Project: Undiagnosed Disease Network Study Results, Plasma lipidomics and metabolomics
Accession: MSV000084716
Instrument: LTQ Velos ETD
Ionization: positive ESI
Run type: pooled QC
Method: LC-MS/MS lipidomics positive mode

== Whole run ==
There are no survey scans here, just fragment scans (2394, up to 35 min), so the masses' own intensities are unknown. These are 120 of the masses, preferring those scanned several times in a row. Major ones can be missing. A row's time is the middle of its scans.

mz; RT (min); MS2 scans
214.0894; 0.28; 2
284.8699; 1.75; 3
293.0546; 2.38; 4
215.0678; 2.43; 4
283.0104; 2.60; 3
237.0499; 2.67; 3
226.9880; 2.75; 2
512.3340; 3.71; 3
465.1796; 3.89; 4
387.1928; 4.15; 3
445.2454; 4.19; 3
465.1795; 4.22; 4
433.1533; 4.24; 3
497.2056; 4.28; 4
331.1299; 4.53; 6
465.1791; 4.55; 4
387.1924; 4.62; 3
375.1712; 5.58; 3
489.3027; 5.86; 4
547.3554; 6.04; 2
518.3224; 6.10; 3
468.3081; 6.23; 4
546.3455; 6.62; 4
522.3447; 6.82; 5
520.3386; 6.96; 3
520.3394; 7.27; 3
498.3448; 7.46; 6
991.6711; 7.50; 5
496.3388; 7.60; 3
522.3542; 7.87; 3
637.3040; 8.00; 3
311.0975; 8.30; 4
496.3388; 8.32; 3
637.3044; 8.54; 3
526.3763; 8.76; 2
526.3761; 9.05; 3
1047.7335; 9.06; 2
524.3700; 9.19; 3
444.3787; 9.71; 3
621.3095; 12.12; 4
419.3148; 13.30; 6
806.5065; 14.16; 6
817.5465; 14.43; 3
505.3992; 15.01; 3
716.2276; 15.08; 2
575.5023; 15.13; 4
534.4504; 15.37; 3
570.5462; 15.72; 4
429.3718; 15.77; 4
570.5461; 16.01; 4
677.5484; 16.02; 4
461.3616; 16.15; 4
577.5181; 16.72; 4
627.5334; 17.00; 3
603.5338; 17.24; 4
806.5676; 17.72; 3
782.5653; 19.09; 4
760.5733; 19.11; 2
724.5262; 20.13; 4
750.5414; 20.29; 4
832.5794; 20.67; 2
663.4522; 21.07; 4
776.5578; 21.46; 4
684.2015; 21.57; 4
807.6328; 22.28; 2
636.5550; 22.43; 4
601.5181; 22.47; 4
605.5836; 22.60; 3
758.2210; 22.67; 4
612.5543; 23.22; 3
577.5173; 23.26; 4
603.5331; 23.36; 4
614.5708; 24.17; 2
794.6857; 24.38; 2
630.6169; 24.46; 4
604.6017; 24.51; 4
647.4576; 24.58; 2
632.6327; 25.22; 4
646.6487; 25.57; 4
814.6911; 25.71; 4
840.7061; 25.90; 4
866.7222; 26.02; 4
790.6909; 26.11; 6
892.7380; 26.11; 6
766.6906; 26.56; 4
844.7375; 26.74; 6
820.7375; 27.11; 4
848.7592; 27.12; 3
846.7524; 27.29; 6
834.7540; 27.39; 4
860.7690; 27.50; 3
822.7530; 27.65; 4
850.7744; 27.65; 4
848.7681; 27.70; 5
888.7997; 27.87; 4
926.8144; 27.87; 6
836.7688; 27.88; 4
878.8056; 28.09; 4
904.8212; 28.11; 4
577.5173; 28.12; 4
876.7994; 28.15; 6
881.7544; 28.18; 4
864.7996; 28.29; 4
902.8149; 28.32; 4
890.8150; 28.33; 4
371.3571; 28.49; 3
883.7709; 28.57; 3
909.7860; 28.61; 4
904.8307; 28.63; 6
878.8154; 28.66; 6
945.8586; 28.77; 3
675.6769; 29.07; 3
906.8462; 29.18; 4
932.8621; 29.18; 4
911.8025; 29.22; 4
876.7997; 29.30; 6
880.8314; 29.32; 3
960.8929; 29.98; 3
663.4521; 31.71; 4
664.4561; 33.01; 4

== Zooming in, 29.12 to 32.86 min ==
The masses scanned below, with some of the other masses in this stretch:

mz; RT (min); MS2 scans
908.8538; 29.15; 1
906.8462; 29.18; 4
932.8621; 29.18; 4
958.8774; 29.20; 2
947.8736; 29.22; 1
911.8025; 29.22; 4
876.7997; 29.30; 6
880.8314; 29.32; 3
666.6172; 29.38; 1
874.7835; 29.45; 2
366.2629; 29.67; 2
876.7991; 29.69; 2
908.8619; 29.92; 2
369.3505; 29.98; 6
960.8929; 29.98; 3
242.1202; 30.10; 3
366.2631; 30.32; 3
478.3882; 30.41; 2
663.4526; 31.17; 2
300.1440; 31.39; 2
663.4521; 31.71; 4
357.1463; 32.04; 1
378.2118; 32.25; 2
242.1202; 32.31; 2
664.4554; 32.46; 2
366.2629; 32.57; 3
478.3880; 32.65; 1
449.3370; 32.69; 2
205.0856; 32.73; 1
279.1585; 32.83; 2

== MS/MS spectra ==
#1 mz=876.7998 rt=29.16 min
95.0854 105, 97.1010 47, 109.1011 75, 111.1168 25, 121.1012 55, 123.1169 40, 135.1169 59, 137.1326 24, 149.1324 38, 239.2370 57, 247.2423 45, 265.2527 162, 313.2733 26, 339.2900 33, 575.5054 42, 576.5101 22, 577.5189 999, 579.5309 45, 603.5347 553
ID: Lipid: TG 52:2 (C55H102O6, [M+NH4]+).
Peaks:
  m/z 95.0854 C7H11+
  m/z 97.1010 C7H13+
  m/z 109.1011 C8H13+
  m/z 121.1012 C9H13+
  m/z 123.1169 C9H15+
  m/z 135.1169 C10H15+
  m/z 239.2370 C16H31O+
  m/z 247.2423 C18H31+
  m/z 265.2527 C18H33O+
  m/z 575.5054 C37H67O4+
  m/z 577.5189 C37H69O4+
  m/z 603.5347 C39H71O4+

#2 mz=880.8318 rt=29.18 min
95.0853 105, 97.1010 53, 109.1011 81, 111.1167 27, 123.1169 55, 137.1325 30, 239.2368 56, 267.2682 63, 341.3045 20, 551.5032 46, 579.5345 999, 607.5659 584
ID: [M+NH4]+ of TG 52:0, C55H106O6 (rule-based lipid annotation).
Peaks:
  m/z 95.0853 C7H11+
  m/z 97.1010 C7H13+
  m/z 109.1011 C8H13+
  m/z 123.1169 C9H15+
  m/z 239.2368 C16H31O+
  m/z 267.2682 C18H35O+
  m/z 551.5032 C35H67O4+
  m/z 579.5345 C37H71O4+
  m/z 607.5659 C39H75O4+

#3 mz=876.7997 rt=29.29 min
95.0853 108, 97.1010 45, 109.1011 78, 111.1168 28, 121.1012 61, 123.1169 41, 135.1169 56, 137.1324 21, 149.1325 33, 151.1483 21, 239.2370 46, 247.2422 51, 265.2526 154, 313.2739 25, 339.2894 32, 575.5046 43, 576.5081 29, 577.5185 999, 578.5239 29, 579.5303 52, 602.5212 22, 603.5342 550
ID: [M+NH4]+ of TG 52:2, C55H102O6 (rule-based lipid annotation).
Peaks:
  m/z 95.0853 C7H11+
  m/z 97.1010 C7H13+
  m/z 109.1011 C8H13+
  m/z 121.1012 C9H13+
  m/z 123.1169 C9H15+
  m/z 135.1169 C10H15+
  m/z 239.2370 C16H31O+
  m/z 247.2422 C18H31+
  m/z 265.2526 C18H33O+
  m/z 575.5046 C37H67O4+
  m/z 577.5185 C37H69O4+
  m/z 603.5342 C39H71O4+

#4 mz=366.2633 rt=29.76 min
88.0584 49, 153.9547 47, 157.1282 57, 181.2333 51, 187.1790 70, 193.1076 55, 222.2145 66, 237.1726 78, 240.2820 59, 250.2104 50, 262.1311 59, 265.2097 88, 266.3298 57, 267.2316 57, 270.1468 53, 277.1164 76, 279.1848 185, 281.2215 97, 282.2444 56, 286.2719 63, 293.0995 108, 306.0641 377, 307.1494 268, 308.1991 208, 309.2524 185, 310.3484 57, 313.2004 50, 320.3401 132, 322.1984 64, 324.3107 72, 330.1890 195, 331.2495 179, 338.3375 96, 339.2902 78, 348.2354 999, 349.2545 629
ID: Best ion formula, uncertain: C21H36NO4+. Much of the strong signal is not assigned to this ion.

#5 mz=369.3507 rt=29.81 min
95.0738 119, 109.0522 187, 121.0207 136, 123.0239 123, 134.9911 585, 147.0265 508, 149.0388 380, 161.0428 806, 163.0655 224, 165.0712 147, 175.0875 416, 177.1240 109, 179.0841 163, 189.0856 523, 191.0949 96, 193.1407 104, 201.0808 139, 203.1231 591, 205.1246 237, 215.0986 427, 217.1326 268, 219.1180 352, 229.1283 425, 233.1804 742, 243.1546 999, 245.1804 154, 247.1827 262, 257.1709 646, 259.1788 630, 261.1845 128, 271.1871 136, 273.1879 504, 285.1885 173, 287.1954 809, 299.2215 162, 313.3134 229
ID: Composition C27H45+; not identified further. This scan alone may not settle the call. Much of the strong signal is not assigned to this ion.

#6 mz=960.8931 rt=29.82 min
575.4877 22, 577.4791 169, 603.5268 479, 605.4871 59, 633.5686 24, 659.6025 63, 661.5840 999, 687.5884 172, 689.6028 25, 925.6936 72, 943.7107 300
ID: Best ion formula, uncertain: C61H118NO6+. Much of the strong signal is not assigned to this ion.

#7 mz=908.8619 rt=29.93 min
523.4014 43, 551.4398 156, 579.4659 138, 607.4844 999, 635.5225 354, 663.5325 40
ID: Composition C57H114NO6+; not identified further. This scan alone may not settle the call. Much of the strong signal is not assigned to this ion.

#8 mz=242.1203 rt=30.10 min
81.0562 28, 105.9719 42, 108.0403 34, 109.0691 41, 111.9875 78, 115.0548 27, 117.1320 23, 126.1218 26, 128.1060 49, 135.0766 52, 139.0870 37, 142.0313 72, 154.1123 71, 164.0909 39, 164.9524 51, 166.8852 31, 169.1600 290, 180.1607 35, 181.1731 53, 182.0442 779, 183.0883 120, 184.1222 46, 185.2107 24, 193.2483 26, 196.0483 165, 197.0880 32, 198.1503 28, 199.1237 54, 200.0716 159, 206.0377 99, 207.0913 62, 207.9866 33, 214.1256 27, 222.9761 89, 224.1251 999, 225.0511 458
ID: Best ion formula, uncertain: C12H20NO2S+. This scan alone may not settle the call. Much of the strong signal is not assigned to this ion.

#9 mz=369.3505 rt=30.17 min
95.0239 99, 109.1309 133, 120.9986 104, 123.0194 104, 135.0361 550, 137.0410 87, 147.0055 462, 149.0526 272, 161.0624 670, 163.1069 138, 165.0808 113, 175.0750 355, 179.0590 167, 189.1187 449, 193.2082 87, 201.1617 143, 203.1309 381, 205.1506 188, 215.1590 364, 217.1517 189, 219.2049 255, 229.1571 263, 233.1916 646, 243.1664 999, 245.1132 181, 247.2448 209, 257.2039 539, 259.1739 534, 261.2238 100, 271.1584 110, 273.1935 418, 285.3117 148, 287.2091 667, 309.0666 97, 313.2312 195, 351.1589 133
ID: Composition C27H45+; not identified further. This scan alone may not settle the call. Much of the strong signal is not assigned to this ion.

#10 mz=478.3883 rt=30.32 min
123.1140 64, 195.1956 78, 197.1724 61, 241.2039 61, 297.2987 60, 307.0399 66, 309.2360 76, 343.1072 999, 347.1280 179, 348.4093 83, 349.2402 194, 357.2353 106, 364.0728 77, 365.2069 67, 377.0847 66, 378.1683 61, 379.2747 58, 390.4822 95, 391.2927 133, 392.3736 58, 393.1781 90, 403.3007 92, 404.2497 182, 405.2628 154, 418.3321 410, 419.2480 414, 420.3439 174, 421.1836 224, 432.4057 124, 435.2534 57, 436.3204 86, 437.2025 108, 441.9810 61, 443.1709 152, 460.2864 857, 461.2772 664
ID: Best ion formula, uncertain: C29H52NO4+. Much of the strong signal is not assigned to this ion.

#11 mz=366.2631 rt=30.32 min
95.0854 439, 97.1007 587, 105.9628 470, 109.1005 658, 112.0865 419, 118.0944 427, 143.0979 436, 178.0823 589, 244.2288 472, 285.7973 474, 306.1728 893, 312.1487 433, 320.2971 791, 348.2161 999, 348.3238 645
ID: Best ion formula, uncertain: C21H36NO4+.

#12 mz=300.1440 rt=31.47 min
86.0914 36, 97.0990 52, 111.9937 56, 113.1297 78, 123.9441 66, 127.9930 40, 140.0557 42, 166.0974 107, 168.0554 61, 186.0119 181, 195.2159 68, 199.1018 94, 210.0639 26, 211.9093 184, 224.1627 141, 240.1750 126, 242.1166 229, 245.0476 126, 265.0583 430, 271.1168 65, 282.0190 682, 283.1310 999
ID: By mass alone: 168.0554 C10H6N3+, 166.0974 C8H12N3O+. No formula scored well. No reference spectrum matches.

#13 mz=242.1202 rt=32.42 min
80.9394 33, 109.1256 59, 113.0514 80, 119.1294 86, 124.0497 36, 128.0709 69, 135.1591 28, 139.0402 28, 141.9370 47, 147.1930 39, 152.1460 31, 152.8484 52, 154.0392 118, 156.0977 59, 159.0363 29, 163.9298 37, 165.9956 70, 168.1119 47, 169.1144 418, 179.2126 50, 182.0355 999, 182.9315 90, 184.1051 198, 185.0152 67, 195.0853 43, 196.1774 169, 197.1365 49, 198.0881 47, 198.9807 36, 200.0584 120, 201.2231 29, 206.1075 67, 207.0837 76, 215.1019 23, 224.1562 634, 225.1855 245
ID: By mass alone: 128.0709 C6H10NO2+. No formula scored well. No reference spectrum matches.

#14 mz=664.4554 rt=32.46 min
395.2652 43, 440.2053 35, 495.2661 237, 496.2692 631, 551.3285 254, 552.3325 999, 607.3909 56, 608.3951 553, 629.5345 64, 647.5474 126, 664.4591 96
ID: Best ion formula, uncertain: C42H64O4P+. The selected precursor is its M+1 isotope peak.

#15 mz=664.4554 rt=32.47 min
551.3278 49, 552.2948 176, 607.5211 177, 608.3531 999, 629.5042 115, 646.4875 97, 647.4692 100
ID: Best ion formula, uncertain: C42H64O4P+. The selected precursor is its M+1 isotope peak.

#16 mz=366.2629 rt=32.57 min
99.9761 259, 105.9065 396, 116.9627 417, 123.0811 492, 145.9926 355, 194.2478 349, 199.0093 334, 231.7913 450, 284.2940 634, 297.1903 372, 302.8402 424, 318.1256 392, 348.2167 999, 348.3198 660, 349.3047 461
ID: Best ion formula, uncertain: C21H36NO4+. This scan alone may not settle the call.

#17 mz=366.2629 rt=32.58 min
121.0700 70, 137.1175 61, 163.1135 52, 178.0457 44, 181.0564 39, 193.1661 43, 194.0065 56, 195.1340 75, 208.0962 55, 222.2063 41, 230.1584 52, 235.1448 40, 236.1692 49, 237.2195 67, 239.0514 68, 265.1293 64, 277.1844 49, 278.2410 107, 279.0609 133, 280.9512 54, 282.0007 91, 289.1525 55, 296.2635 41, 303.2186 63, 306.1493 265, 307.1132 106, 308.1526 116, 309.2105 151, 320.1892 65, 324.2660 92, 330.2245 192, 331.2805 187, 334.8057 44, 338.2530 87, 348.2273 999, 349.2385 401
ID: Best ion formula, uncertain: C21H36NO4+.

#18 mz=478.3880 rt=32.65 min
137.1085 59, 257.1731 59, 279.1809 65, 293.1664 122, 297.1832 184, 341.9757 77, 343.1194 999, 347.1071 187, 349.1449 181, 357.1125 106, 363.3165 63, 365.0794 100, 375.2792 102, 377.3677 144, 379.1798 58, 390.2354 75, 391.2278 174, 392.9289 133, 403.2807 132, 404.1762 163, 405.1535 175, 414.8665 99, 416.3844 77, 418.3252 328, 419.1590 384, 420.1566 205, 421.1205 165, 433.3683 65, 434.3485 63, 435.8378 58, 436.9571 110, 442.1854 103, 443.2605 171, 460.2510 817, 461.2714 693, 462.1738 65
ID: Best ion formula, uncertain: C29H52NO4+. Much of the strong signal is not assigned to this ion.

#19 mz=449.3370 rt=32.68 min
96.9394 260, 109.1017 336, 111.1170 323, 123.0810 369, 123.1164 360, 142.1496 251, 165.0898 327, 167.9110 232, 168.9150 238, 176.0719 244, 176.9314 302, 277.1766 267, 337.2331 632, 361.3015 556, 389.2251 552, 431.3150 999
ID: Best ion formula, uncertain: C26H45N2O4+. This scan alone may not settle the call.

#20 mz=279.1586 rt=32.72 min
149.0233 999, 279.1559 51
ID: Likely formula C16H22O4 ([M+H]+, ion C16H23O4+). Likely class: Benzene and substituted derivatives. This scan alone may not settle the call.
Peaks:
  m/z 149.0233 C8H5O3+
  m/z 279.1559 C16H23O4+ precursor
Ranked candidates for C16H22O4 [M+H]+:
  Dibutyl phthalate, CCCCOC(=O)c1ccccc1C(=O)OCCCC: 0.23
  Octyl hydrogen phthalate, CCCCCCCCOC(=O)c1ccccc1C(=O)O: 0.06
  Diisobutyl phthalate, CC(C)COC(=O)c1ccccc1C(=O)OCC(C)C: 0.05
  something else: 0.66

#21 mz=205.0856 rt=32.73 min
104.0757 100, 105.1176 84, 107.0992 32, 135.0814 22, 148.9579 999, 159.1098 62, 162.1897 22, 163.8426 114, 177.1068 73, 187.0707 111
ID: Best ion formula, uncertain: C12H13O3+. This scan alone may not settle the call. Much of the strong signal is not assigned to this ion.

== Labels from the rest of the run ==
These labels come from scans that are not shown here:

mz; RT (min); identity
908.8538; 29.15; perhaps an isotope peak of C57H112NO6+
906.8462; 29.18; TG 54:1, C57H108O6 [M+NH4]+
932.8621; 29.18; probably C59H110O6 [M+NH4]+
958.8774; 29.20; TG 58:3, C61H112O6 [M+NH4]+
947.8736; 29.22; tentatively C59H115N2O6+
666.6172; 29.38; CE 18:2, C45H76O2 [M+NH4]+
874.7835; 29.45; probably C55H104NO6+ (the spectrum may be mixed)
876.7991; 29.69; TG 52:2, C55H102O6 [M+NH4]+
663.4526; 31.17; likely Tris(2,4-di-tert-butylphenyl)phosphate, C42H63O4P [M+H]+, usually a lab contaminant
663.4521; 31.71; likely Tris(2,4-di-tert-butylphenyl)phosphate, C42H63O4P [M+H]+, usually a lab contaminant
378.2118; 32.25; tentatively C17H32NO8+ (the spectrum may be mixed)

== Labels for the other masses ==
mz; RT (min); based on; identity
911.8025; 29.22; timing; probably [M+Na]+ of the molecule that gives 906.8462 (TG 54:1)
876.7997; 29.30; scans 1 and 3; TG 52:2, C55H102O6 [M+NH4]+
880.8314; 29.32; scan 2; TG 52:0, C55H106O6 [M+NH4]+
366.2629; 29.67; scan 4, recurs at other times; tentatively C21H36NO4+ (the spectrum may be mixed) (perhaps background, or a peak's tail)
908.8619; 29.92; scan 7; probably C57H114NO6+ (the spectrum may be mixed)
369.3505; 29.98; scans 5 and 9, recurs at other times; probably C27H45+ (the spectrum may be mixed) (perhaps background, or a peak's tail)
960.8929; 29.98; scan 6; tentatively C61H118NO6+ (the spectrum may be mixed)
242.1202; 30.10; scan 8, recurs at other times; tentatively C12H20NO2S+ (the spectrum may be mixed) (perhaps background, or a peak's tail)
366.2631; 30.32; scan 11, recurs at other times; tentatively C21H36NO4+ (perhaps background, or a peak's tail)
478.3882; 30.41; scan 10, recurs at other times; tentatively C29H52NO4+ (the spectrum may be mixed) (perhaps background, or a peak's tail)
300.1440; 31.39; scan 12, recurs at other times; unknown (perhaps background, or a peak's tail)
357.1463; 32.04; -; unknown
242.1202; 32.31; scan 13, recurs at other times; unknown (perhaps background, or a peak's tail)
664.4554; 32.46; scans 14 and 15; perhaps an isotope peak of C42H64O4P+
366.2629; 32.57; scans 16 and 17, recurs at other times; tentatively C21H36NO4+ (perhaps background, or a peak's tail)
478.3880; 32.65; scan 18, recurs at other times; tentatively C29H52NO4+ (the spectrum may be mixed) (perhaps background, or a peak's tail)
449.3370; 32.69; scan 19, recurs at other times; tentatively C26H45N2O4+ (perhaps background, or a peak's tail)
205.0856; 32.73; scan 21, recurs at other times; tentatively C12H13O3+ (the spectrum may be mixed) (perhaps background, or a peak's tail)
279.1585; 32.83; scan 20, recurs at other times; probably C16H22O4 [M+H]+ (perhaps background, or a peak's tail)

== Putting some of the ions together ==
- At 29.18 min, 2 masses probably come from one molecule, TG 54:1 (C57H108O6): 906.8462 [M+NH4]+ and 911.8025 [M+Na]+.